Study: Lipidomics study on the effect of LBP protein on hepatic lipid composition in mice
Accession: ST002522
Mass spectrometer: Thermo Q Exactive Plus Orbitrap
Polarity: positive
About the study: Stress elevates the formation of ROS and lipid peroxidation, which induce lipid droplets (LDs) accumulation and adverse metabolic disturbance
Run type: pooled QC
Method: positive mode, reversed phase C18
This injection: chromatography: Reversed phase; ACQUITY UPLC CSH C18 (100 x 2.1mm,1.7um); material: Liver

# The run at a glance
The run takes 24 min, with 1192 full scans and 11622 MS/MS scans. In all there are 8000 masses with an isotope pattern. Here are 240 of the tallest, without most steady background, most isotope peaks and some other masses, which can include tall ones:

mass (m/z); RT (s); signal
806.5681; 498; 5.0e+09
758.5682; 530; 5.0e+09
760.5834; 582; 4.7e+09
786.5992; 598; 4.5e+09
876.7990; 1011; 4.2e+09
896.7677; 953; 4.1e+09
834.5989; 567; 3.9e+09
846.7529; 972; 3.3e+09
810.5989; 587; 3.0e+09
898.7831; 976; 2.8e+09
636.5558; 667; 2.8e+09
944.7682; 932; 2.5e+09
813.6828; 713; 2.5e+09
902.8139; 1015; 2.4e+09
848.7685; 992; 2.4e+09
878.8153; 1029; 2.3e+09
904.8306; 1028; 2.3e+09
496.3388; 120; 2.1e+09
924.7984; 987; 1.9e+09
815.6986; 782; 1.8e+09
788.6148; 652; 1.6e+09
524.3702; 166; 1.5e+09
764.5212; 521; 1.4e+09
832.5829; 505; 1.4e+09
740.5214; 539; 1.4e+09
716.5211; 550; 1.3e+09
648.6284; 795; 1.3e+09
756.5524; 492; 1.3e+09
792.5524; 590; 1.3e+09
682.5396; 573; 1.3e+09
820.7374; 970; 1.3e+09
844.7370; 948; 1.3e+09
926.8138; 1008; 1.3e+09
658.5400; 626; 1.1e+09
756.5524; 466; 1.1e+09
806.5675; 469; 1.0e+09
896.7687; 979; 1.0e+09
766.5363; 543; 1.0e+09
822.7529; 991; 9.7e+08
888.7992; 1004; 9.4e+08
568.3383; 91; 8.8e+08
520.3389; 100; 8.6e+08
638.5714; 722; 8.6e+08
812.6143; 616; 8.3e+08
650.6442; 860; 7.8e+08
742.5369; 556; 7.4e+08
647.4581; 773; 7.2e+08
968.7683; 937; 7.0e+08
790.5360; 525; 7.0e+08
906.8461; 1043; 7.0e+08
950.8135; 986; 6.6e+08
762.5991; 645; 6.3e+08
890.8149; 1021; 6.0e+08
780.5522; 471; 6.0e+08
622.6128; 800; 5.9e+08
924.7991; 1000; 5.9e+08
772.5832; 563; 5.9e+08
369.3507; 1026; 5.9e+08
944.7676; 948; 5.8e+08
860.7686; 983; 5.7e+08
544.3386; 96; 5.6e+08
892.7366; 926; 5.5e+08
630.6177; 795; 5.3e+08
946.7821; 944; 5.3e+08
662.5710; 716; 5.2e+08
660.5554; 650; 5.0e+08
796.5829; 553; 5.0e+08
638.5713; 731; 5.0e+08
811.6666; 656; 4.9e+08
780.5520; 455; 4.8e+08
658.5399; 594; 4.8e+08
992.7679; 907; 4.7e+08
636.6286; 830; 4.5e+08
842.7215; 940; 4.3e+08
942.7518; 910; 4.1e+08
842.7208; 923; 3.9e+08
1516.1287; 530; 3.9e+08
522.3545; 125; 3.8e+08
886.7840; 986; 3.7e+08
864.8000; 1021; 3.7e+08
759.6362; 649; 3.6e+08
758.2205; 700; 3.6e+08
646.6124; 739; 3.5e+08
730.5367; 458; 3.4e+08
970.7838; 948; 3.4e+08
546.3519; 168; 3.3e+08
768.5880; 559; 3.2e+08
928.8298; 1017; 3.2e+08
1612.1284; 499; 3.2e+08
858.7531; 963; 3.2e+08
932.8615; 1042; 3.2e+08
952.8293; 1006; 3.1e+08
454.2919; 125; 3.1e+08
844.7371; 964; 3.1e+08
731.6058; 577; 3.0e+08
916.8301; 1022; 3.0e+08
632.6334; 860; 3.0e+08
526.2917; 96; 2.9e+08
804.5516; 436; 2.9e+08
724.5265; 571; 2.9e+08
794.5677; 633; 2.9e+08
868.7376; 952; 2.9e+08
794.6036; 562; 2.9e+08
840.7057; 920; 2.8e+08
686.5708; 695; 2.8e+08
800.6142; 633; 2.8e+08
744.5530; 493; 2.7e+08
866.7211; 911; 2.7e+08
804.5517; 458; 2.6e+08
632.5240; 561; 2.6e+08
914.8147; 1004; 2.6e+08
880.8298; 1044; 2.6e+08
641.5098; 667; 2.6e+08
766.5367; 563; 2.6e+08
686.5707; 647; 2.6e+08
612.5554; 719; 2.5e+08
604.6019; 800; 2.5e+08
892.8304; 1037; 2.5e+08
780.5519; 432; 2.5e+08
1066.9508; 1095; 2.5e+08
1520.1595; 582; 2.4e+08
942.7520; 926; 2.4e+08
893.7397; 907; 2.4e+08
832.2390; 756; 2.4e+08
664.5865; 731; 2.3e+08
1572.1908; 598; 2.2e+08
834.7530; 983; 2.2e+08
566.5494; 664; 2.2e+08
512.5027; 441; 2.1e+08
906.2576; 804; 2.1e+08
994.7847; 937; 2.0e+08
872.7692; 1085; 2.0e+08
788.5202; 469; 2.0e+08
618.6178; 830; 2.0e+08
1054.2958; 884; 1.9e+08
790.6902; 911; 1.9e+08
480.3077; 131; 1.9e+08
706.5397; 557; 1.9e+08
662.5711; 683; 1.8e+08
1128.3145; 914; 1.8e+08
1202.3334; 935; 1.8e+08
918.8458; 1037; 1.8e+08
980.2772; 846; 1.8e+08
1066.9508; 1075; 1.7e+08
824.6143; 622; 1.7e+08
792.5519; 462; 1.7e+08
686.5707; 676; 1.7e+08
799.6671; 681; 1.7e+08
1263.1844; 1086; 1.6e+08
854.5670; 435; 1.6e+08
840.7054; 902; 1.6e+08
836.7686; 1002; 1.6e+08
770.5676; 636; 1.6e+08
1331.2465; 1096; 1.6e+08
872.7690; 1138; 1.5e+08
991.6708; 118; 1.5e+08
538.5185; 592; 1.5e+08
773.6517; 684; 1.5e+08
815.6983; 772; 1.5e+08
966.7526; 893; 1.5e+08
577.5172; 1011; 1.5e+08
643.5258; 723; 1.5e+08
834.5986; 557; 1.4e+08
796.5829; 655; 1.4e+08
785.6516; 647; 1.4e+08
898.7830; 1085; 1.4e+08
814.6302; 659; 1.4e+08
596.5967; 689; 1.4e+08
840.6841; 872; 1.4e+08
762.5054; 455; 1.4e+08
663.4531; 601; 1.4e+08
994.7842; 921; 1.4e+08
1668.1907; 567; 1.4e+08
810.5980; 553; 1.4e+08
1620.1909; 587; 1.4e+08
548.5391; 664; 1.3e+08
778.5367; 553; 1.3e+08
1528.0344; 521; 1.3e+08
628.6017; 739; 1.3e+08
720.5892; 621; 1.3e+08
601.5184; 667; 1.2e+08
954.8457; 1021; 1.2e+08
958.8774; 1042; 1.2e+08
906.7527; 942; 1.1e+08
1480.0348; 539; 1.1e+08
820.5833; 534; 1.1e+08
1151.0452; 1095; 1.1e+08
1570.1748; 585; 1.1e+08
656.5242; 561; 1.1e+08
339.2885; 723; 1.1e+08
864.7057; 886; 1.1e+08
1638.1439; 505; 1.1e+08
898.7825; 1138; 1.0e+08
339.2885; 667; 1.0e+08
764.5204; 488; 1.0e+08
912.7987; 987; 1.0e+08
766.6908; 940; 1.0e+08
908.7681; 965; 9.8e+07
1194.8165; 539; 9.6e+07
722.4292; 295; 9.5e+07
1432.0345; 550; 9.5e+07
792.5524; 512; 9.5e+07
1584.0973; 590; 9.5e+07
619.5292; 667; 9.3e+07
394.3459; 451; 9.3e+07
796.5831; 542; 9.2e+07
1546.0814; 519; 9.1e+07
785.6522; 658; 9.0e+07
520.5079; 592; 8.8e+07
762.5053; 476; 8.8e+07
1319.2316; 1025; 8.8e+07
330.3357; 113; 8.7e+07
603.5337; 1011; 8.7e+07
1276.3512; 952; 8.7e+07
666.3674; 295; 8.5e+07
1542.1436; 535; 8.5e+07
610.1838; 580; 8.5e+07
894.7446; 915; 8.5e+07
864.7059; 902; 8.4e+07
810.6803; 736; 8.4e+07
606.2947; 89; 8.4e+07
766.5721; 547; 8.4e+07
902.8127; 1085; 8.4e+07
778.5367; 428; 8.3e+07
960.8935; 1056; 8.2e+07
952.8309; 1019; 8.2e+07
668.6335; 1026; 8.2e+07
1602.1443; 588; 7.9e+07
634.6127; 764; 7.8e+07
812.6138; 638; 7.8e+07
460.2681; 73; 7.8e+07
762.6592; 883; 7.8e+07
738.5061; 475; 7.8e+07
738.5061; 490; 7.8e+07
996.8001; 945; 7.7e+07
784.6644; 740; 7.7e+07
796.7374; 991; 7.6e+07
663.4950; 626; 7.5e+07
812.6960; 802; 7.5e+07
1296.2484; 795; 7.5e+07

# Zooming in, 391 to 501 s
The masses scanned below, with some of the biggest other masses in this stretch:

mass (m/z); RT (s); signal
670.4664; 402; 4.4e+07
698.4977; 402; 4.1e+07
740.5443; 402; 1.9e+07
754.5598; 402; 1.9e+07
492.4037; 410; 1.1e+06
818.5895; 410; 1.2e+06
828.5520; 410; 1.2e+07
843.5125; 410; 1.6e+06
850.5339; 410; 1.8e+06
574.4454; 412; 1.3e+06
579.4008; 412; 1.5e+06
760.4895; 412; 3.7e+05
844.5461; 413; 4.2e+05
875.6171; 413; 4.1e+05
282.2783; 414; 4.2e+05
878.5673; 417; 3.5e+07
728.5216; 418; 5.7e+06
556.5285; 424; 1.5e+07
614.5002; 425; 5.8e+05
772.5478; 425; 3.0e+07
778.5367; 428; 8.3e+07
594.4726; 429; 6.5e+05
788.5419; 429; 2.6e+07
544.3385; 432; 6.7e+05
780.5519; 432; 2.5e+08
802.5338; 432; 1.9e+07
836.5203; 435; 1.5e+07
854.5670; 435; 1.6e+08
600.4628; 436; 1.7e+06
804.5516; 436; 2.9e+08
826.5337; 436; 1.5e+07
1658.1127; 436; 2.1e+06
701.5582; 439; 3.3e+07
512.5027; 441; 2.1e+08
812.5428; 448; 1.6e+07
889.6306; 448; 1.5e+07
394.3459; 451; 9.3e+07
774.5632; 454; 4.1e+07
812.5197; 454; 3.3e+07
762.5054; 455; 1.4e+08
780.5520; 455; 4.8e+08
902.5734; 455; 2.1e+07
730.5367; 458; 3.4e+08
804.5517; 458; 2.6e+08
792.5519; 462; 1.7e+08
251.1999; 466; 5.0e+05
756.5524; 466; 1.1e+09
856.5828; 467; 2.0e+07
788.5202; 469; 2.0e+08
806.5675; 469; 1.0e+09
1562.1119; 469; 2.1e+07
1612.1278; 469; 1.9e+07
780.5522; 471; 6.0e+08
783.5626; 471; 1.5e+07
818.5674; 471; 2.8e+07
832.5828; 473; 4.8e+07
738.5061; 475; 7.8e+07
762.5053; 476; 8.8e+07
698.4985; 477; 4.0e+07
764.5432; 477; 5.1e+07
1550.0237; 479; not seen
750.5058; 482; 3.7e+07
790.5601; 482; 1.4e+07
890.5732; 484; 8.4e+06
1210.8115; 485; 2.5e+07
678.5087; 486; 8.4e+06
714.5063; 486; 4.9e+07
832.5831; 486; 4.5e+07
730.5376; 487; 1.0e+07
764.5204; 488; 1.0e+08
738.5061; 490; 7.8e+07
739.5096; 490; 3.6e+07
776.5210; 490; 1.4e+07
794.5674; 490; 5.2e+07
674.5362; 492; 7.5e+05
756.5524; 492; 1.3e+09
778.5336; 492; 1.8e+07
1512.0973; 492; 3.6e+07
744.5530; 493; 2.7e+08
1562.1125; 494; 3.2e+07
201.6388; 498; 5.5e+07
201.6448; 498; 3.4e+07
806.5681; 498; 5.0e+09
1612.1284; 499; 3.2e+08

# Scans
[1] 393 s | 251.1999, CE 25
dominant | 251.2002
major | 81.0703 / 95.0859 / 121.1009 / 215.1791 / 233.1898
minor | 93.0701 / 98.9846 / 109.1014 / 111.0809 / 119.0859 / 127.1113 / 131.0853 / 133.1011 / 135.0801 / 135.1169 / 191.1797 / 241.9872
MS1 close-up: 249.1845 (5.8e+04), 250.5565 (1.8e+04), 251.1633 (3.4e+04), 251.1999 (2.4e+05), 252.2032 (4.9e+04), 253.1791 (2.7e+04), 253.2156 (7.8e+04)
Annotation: Composition C16H27O2+; not identified further.

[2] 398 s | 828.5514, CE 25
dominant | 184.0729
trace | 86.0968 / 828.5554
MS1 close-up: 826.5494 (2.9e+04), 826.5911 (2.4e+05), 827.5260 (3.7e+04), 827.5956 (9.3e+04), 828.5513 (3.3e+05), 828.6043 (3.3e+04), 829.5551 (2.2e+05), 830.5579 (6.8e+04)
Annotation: Level 3: PC 40:9 | C48H78NO8P | [M+H]+.

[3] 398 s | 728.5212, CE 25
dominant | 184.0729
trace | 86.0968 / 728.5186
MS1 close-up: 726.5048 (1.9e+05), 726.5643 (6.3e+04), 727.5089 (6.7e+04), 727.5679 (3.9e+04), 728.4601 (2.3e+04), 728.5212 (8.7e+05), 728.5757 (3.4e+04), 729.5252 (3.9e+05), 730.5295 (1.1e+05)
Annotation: Lipid PC 32:3 (C40H74NO8P, [M+H]+); chains and positions are not fixed.

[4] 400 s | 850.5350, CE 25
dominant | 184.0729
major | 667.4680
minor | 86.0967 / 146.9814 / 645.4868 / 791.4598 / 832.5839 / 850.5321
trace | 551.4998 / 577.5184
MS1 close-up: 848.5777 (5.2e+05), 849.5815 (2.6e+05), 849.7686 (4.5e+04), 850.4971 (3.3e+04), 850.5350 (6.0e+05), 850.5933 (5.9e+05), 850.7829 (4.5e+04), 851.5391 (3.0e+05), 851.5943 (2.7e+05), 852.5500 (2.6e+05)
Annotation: Elutes with scan 2, and together they fit one molecule, C48H78NO8P, as [M+H]+ there and [M+Na]+ here. So this ion is probably C48H78NNaO8P+.

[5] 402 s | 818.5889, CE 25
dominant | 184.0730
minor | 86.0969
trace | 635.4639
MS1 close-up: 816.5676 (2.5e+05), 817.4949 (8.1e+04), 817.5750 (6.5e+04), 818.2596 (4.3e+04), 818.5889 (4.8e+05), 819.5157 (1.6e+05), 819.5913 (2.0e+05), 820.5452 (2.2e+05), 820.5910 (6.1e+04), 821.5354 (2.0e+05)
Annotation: Assigned product ions: 184.0730 C5H15NO4P+, 86.0969 C5H12N+. Likely the lipid PC 36:2;O2 (C44H84NO10P, [M+H]+).

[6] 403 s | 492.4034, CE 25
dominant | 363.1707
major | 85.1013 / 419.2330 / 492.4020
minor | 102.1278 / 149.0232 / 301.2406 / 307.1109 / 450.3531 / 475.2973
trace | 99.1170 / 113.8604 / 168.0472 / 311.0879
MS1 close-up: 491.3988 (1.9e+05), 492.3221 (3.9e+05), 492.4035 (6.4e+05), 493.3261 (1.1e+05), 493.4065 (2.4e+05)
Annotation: By mass alone: 102.1278 C6H16N+, 85.1013 C6H13+. Formula: undetermined. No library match.

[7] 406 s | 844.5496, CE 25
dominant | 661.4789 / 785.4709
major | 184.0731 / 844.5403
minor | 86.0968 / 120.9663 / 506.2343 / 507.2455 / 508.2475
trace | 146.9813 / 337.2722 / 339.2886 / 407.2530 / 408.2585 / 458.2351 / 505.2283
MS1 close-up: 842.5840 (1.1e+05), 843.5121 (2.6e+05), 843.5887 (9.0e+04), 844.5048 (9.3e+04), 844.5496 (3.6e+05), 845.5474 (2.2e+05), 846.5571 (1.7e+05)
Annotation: Fragments: 785.4709 C43H71NaO9P+, 508.2475 C26H39NO7P+, 337.2722 C19H38NaO3+, 146.9813 C2H5NaO4P+, 86.0968 C5H12N+. Likely the lipid PC 38:6;O (C46H80NO9P, [M+Na]+).

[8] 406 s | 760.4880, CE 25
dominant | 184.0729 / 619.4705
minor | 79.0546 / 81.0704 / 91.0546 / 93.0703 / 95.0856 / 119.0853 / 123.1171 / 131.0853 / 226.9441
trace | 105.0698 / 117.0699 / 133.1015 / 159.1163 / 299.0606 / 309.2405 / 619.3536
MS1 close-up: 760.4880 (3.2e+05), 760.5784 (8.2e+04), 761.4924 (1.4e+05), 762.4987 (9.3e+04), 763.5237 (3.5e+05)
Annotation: Neutral losses: C2H8NO4P to 619.4705. Composition C43H71NO8P+; not identified further.

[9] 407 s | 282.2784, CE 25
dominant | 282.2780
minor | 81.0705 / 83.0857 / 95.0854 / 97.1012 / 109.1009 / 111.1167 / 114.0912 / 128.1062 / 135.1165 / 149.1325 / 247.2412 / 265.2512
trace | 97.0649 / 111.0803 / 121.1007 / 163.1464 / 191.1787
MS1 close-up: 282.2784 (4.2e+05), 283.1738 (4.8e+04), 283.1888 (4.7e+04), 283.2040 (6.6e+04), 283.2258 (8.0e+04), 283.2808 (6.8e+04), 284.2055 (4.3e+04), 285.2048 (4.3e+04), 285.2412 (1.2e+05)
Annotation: Neutral losses: H2O + NH3 to 247.2412. Composition C18H36NO+; not identified further. Likely class: Fatty Acyls.

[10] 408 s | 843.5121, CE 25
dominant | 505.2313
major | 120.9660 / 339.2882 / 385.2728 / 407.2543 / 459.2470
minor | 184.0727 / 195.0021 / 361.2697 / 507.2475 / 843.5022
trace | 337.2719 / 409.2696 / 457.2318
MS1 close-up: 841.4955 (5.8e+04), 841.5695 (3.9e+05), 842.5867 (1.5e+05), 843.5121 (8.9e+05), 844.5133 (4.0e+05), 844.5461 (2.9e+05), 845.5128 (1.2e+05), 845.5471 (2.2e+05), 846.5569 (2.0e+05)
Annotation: Fragments: 507.2475 C25H41NaO7P+, 505.2313 C25H39NaO7P+, 407.2543 C18H41NaO6P+, 339.2882 C19H40NaO3+. Tentative composition C46H77NaO10P+.

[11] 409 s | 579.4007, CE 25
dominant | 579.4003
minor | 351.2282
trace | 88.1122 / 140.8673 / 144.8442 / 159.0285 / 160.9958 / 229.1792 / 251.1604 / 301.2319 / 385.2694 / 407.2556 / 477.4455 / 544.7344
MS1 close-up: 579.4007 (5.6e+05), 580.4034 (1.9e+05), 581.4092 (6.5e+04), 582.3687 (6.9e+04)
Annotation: Composition C35H56NaO5+; not identified further. This ion alone may not settle the call.

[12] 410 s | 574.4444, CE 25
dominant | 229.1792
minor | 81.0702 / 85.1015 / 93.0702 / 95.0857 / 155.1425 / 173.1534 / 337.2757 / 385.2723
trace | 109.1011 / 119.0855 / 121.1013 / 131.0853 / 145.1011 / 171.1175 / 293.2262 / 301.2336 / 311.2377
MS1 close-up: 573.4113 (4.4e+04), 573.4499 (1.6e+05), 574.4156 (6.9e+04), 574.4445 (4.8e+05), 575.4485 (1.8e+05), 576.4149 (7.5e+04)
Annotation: Peaks explained: 155.1425 C10H19O+, 95.0857 C7H11+, 81.0702 C6H9+. Composition C35H60NO5+; not identified further.

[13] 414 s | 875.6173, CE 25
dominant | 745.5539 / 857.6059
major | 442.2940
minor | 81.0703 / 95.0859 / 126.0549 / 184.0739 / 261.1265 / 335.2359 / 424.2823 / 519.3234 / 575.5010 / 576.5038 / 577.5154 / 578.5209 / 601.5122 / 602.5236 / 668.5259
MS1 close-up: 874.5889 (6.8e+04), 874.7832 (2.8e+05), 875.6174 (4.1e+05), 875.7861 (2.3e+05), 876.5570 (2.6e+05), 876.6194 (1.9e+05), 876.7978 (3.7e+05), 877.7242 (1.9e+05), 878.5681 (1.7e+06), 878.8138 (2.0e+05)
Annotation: By mass alone: 95.0859 C7H11+, 81.0703 C6H9+. Formula: undetermined. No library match.

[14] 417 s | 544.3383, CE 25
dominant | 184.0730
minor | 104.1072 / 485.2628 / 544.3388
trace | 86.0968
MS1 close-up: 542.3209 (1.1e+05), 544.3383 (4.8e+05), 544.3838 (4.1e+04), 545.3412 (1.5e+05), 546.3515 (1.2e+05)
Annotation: Fragment formulas: 184.0730 C5H15NO4P+, 104.1072 C5H14NO+, 86.0968 C5H12N+. Likely the lipid LPC 20:4 (C28H50NO7P, [M+H]+).

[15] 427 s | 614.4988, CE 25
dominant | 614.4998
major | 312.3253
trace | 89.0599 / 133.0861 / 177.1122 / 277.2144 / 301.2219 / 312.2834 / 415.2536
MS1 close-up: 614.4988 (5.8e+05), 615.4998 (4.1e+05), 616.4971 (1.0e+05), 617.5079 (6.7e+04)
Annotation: By mass alone: 133.0861 C6H13O3+, 89.0599 C4H9O2+. Formula: undetermined. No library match.

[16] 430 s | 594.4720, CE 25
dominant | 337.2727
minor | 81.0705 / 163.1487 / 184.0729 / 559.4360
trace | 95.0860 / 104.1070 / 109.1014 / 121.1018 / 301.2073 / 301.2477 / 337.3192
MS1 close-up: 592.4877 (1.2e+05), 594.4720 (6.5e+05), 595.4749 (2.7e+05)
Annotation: By mass alone: 163.1487 C12H19+, 81.0705 C6H9+. Formula: undetermined. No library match.

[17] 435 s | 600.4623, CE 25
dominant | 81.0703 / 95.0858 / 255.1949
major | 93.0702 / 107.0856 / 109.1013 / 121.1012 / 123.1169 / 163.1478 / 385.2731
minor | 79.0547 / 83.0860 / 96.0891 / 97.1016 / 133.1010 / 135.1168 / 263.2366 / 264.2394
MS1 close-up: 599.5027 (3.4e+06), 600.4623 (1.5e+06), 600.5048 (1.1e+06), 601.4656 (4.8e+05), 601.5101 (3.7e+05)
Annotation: By mass alone: 163.1478 C12H19+, 121.1012 C9H13+, 109.1013 C8H13+, 95.0858 C7H11+, 81.0703 C6H9+. Formula candidates: C37H62NO5+ 0.67. If right, neutral C37H58O5, [M+NH4]+. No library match.

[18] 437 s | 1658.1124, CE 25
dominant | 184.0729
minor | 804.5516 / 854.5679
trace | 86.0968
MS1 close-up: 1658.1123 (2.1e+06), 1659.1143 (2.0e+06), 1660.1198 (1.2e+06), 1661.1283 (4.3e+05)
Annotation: Tentative composition C94H160N2NaO16P2+.

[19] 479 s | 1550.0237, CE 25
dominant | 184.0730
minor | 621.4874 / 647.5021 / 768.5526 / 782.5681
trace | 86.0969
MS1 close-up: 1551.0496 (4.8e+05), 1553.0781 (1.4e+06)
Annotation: A weak lead: PE 38:6, C43H74NO8P, [2M+Na]+. This ion alone may not settle the call.

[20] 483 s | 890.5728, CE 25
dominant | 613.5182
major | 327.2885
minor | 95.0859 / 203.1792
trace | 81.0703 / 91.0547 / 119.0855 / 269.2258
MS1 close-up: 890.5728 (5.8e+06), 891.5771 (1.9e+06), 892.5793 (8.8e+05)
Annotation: PI 37:4, C46H81O13P, [M+NH4]+; phosphatidylinositol by its class-specific fragments.

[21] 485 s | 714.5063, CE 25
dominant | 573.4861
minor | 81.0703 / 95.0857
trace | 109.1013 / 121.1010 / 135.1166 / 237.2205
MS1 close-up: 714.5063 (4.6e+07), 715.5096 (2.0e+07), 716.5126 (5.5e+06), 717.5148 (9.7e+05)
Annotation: Assigned ions: 95.0857 C7H11+, 81.0703 C6H9+. PE 34:3, C39H72NO8P, [M+H]+; phosphatidylethanolamine by its class-specific fragments.

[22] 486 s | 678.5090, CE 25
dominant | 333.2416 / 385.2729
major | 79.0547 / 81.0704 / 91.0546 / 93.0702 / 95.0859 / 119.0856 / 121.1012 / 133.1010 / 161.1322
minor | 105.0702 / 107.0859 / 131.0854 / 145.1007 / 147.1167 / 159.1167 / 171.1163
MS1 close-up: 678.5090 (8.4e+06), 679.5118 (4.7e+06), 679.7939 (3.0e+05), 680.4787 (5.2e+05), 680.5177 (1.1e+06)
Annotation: diacylglycerol; DG 18:4_22:6; C43H64O5; [M+NH4]+.

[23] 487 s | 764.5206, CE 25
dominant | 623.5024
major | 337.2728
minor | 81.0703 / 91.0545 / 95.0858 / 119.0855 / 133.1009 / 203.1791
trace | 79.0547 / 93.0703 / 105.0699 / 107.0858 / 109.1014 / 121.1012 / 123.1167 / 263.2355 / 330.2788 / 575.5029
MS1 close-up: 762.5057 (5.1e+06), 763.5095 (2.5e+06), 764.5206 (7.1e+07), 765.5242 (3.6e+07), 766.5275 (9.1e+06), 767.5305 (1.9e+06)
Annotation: Lipid: PE 38:6 (C43H74NO8P, [M+H]+).

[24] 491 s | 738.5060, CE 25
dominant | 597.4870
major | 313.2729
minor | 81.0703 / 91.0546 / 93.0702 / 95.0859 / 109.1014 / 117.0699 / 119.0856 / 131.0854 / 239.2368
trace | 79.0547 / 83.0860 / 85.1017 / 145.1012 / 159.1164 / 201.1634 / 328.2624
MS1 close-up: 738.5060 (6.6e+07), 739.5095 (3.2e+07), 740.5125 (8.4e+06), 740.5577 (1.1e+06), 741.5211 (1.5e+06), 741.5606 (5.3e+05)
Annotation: Fragments are those of a phosphatidylethanolamine. Mass fits PE 36:5, C41H72NO8P, as [M+H]+.

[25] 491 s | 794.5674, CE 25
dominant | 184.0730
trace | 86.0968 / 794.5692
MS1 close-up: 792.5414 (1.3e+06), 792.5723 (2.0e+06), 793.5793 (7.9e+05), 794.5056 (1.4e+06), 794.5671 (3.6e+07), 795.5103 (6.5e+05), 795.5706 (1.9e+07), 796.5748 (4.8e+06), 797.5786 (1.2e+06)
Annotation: Likely formula C45H80NO8P ([M+H]+, ion C45H81NO8P+). Likely class: Glycerophospholipids.

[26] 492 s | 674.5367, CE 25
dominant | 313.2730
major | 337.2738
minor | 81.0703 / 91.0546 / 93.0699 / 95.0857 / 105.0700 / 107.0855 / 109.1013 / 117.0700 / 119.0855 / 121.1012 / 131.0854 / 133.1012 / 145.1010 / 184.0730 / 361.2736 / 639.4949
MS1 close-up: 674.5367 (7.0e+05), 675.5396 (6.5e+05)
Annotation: Assigned ions: 361.2736 C23H37O3+, 337.2738 C21H37O3+, 313.2730 C19H37O3+, 95.0857 C7H11+. Tentative composition C41H72NO6+.

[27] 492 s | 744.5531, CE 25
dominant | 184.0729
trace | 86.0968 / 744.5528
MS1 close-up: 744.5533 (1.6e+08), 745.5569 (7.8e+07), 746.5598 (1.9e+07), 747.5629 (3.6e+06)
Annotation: Likely formula C41H78NO8P ([M+H]+, ion C41H79NO8P+). Likely class: Glycerophospholipids.

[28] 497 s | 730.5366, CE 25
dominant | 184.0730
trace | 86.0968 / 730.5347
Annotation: Peaks explained: 184.0730 C5H15NO4P+, 86.0968 C5H12N+. PC 32:2, C40H76NO8P, [M+H]+; phosphatidylcholine by its class-specific fragments.

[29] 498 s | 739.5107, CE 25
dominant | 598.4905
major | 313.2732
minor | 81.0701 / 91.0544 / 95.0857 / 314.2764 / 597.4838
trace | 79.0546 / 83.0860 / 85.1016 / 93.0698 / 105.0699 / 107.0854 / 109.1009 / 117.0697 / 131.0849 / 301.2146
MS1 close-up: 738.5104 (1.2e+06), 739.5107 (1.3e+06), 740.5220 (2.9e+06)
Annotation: Tentative composition C41H73NO8P+. Likely class: Glycerophospholipids. The selected precursor is its M+1 isotope peak.

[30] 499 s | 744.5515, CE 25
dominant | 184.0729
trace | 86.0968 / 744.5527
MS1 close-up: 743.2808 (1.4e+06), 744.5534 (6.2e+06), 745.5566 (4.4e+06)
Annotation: Likely formula C41H78NO8P ([M+H]+, ion C41H79NO8P+). Likely class: Glycerophospholipids.

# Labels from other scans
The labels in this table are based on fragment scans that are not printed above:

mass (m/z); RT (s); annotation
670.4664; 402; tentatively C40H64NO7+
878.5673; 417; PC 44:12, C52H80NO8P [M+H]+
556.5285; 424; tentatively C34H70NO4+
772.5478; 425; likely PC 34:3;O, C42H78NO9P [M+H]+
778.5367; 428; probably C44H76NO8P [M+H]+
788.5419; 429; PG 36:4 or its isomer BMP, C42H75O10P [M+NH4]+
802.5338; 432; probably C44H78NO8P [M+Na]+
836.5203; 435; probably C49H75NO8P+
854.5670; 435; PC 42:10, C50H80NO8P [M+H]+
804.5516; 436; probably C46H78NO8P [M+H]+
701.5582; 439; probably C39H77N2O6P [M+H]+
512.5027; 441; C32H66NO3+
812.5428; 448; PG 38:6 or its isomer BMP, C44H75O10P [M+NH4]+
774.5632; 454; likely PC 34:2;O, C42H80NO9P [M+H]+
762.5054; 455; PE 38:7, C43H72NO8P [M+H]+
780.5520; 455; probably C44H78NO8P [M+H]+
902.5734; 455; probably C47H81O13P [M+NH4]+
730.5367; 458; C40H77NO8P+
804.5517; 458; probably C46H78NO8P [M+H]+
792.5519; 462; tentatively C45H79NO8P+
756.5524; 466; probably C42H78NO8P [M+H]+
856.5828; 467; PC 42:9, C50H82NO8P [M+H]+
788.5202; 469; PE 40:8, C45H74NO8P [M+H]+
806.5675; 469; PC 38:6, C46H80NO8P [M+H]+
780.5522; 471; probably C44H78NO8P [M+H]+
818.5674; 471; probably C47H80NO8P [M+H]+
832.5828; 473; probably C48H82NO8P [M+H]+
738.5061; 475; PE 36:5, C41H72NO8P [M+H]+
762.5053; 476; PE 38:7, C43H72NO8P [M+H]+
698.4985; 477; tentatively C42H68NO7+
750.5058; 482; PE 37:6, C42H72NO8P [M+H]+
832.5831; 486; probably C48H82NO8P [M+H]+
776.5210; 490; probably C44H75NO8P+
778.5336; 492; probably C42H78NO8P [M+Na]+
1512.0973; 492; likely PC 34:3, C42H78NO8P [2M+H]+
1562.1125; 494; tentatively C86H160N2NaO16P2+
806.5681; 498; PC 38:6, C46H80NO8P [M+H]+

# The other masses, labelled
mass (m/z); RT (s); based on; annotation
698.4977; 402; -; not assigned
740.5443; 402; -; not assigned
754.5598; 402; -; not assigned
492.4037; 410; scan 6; not assigned
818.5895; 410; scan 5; likely PC 36:2;O2, C44H84NO10P [M+H]+
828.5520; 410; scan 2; PC 40:9, C48H78NO8P [M+H]+
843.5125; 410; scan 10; tentatively C46H77NaO10P+
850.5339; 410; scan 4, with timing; probably [M+Na]+ of the molecule that gives 828.5520 (PC 40:9)
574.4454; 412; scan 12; probably C35H60NO5+
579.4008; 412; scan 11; probably C35H56NaO5+
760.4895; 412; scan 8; probably C43H71NO8P+
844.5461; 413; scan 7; likely PC 38:6;O, C46H80NO9P [M+Na]+
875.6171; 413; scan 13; not assigned
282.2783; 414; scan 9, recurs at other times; C18H36NO+ (perhaps background, or a peak's tail)
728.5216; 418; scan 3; PC 32:3, C40H74NO8P [M+H]+
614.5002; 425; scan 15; not assigned
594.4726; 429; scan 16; not assigned
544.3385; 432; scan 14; likely LPC 20:4, C28H50NO7P [M+H]+
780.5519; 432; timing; probably [M+H]+ of the molecule that gives 802.5338 (C44H78NO8P)
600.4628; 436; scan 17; not assigned
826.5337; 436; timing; probably [M+Na]+ of the molecule that gives 804.5516 (C46H78NO8P)
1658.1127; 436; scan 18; tentatively C94H160N2NaO16P2+
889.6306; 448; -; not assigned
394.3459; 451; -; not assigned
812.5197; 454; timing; probably [M+K]+ of the molecule that gives 774.5632 (likely PC 34:2;O)
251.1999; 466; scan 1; C16H27O2+
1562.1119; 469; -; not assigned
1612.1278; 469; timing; probably [2M+H]+ of the molecule that gives 806.5675 (PC 38:6)
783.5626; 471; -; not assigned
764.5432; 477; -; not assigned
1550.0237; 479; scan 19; tentatively PE 38:6, C43H74NO8P [2M+Na]+ (not in the survey scan, so doubtful)
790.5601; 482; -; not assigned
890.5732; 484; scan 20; PI 37:4, C46H81O13P [M+NH4]+
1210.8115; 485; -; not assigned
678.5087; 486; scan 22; DG 18:4_22:6, C43H64O5 [M+NH4]+
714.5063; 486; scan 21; PE 34:3, C39H72NO8P [M+H]+
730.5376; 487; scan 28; PC 32:2, C40H76NO8P [M+H]+
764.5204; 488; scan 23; PE 38:6, C43H74NO8P [M+H]+
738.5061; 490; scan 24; PE 36:5, C41H72NO8P [M+H]+
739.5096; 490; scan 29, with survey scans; probably an isotope peak of 738.5061
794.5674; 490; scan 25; probably C45H80NO8P [M+H]+
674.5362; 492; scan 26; tentatively C41H72NO6+
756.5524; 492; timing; probably [M+H]+ of the molecule that gives 1512.0973 (likely PC 34:3)
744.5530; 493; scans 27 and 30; probably C41H78NO8P [M+H]+
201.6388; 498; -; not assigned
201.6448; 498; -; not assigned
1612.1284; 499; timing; probably [2M+H]+ of the molecule that gives 806.5681 (PC 38:6)

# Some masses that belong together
- At 410 s, 2 masses probably come from one molecule, PC 40:9 (C48H78NO8P): 828.5520 [M+H]+ and 850.5339 [M+Na]+.
- At 432 s, 2 masses probably come from one molecule, C44H78NO8P: 802.5338 [M+Na]+ and 780.5519 [M+H]+.
- At 436 s, 2 masses probably come from one molecule, C46H78NO8P: 804.5516 [M+H]+ and 826.5337 [M+Na]+.
- At 454 s, 2 masses probably come from one molecule, likely PC 34:2;O (C42H80NO9P): 774.5632 [M+H]+ and 812.5197 [M+K]+.
- At 469 s, 2 masses probably come from one molecule, PC 38:6 (C46H80NO8P): 806.5675 [M+H]+ and 1612.1278 [2M+H]+.
- At 492 s, 2 masses probably come from one molecule, likely PC 34:3 (C42H78NO8P): 1512.0973 [2M+H]+ and 756.5524 [M+H]+.
- At 498 s, 2 masses probably come from one molecule, PC 38:6 (C46H80NO8P): 806.5681 [M+H]+ and 1612.1284 [2M+H]+.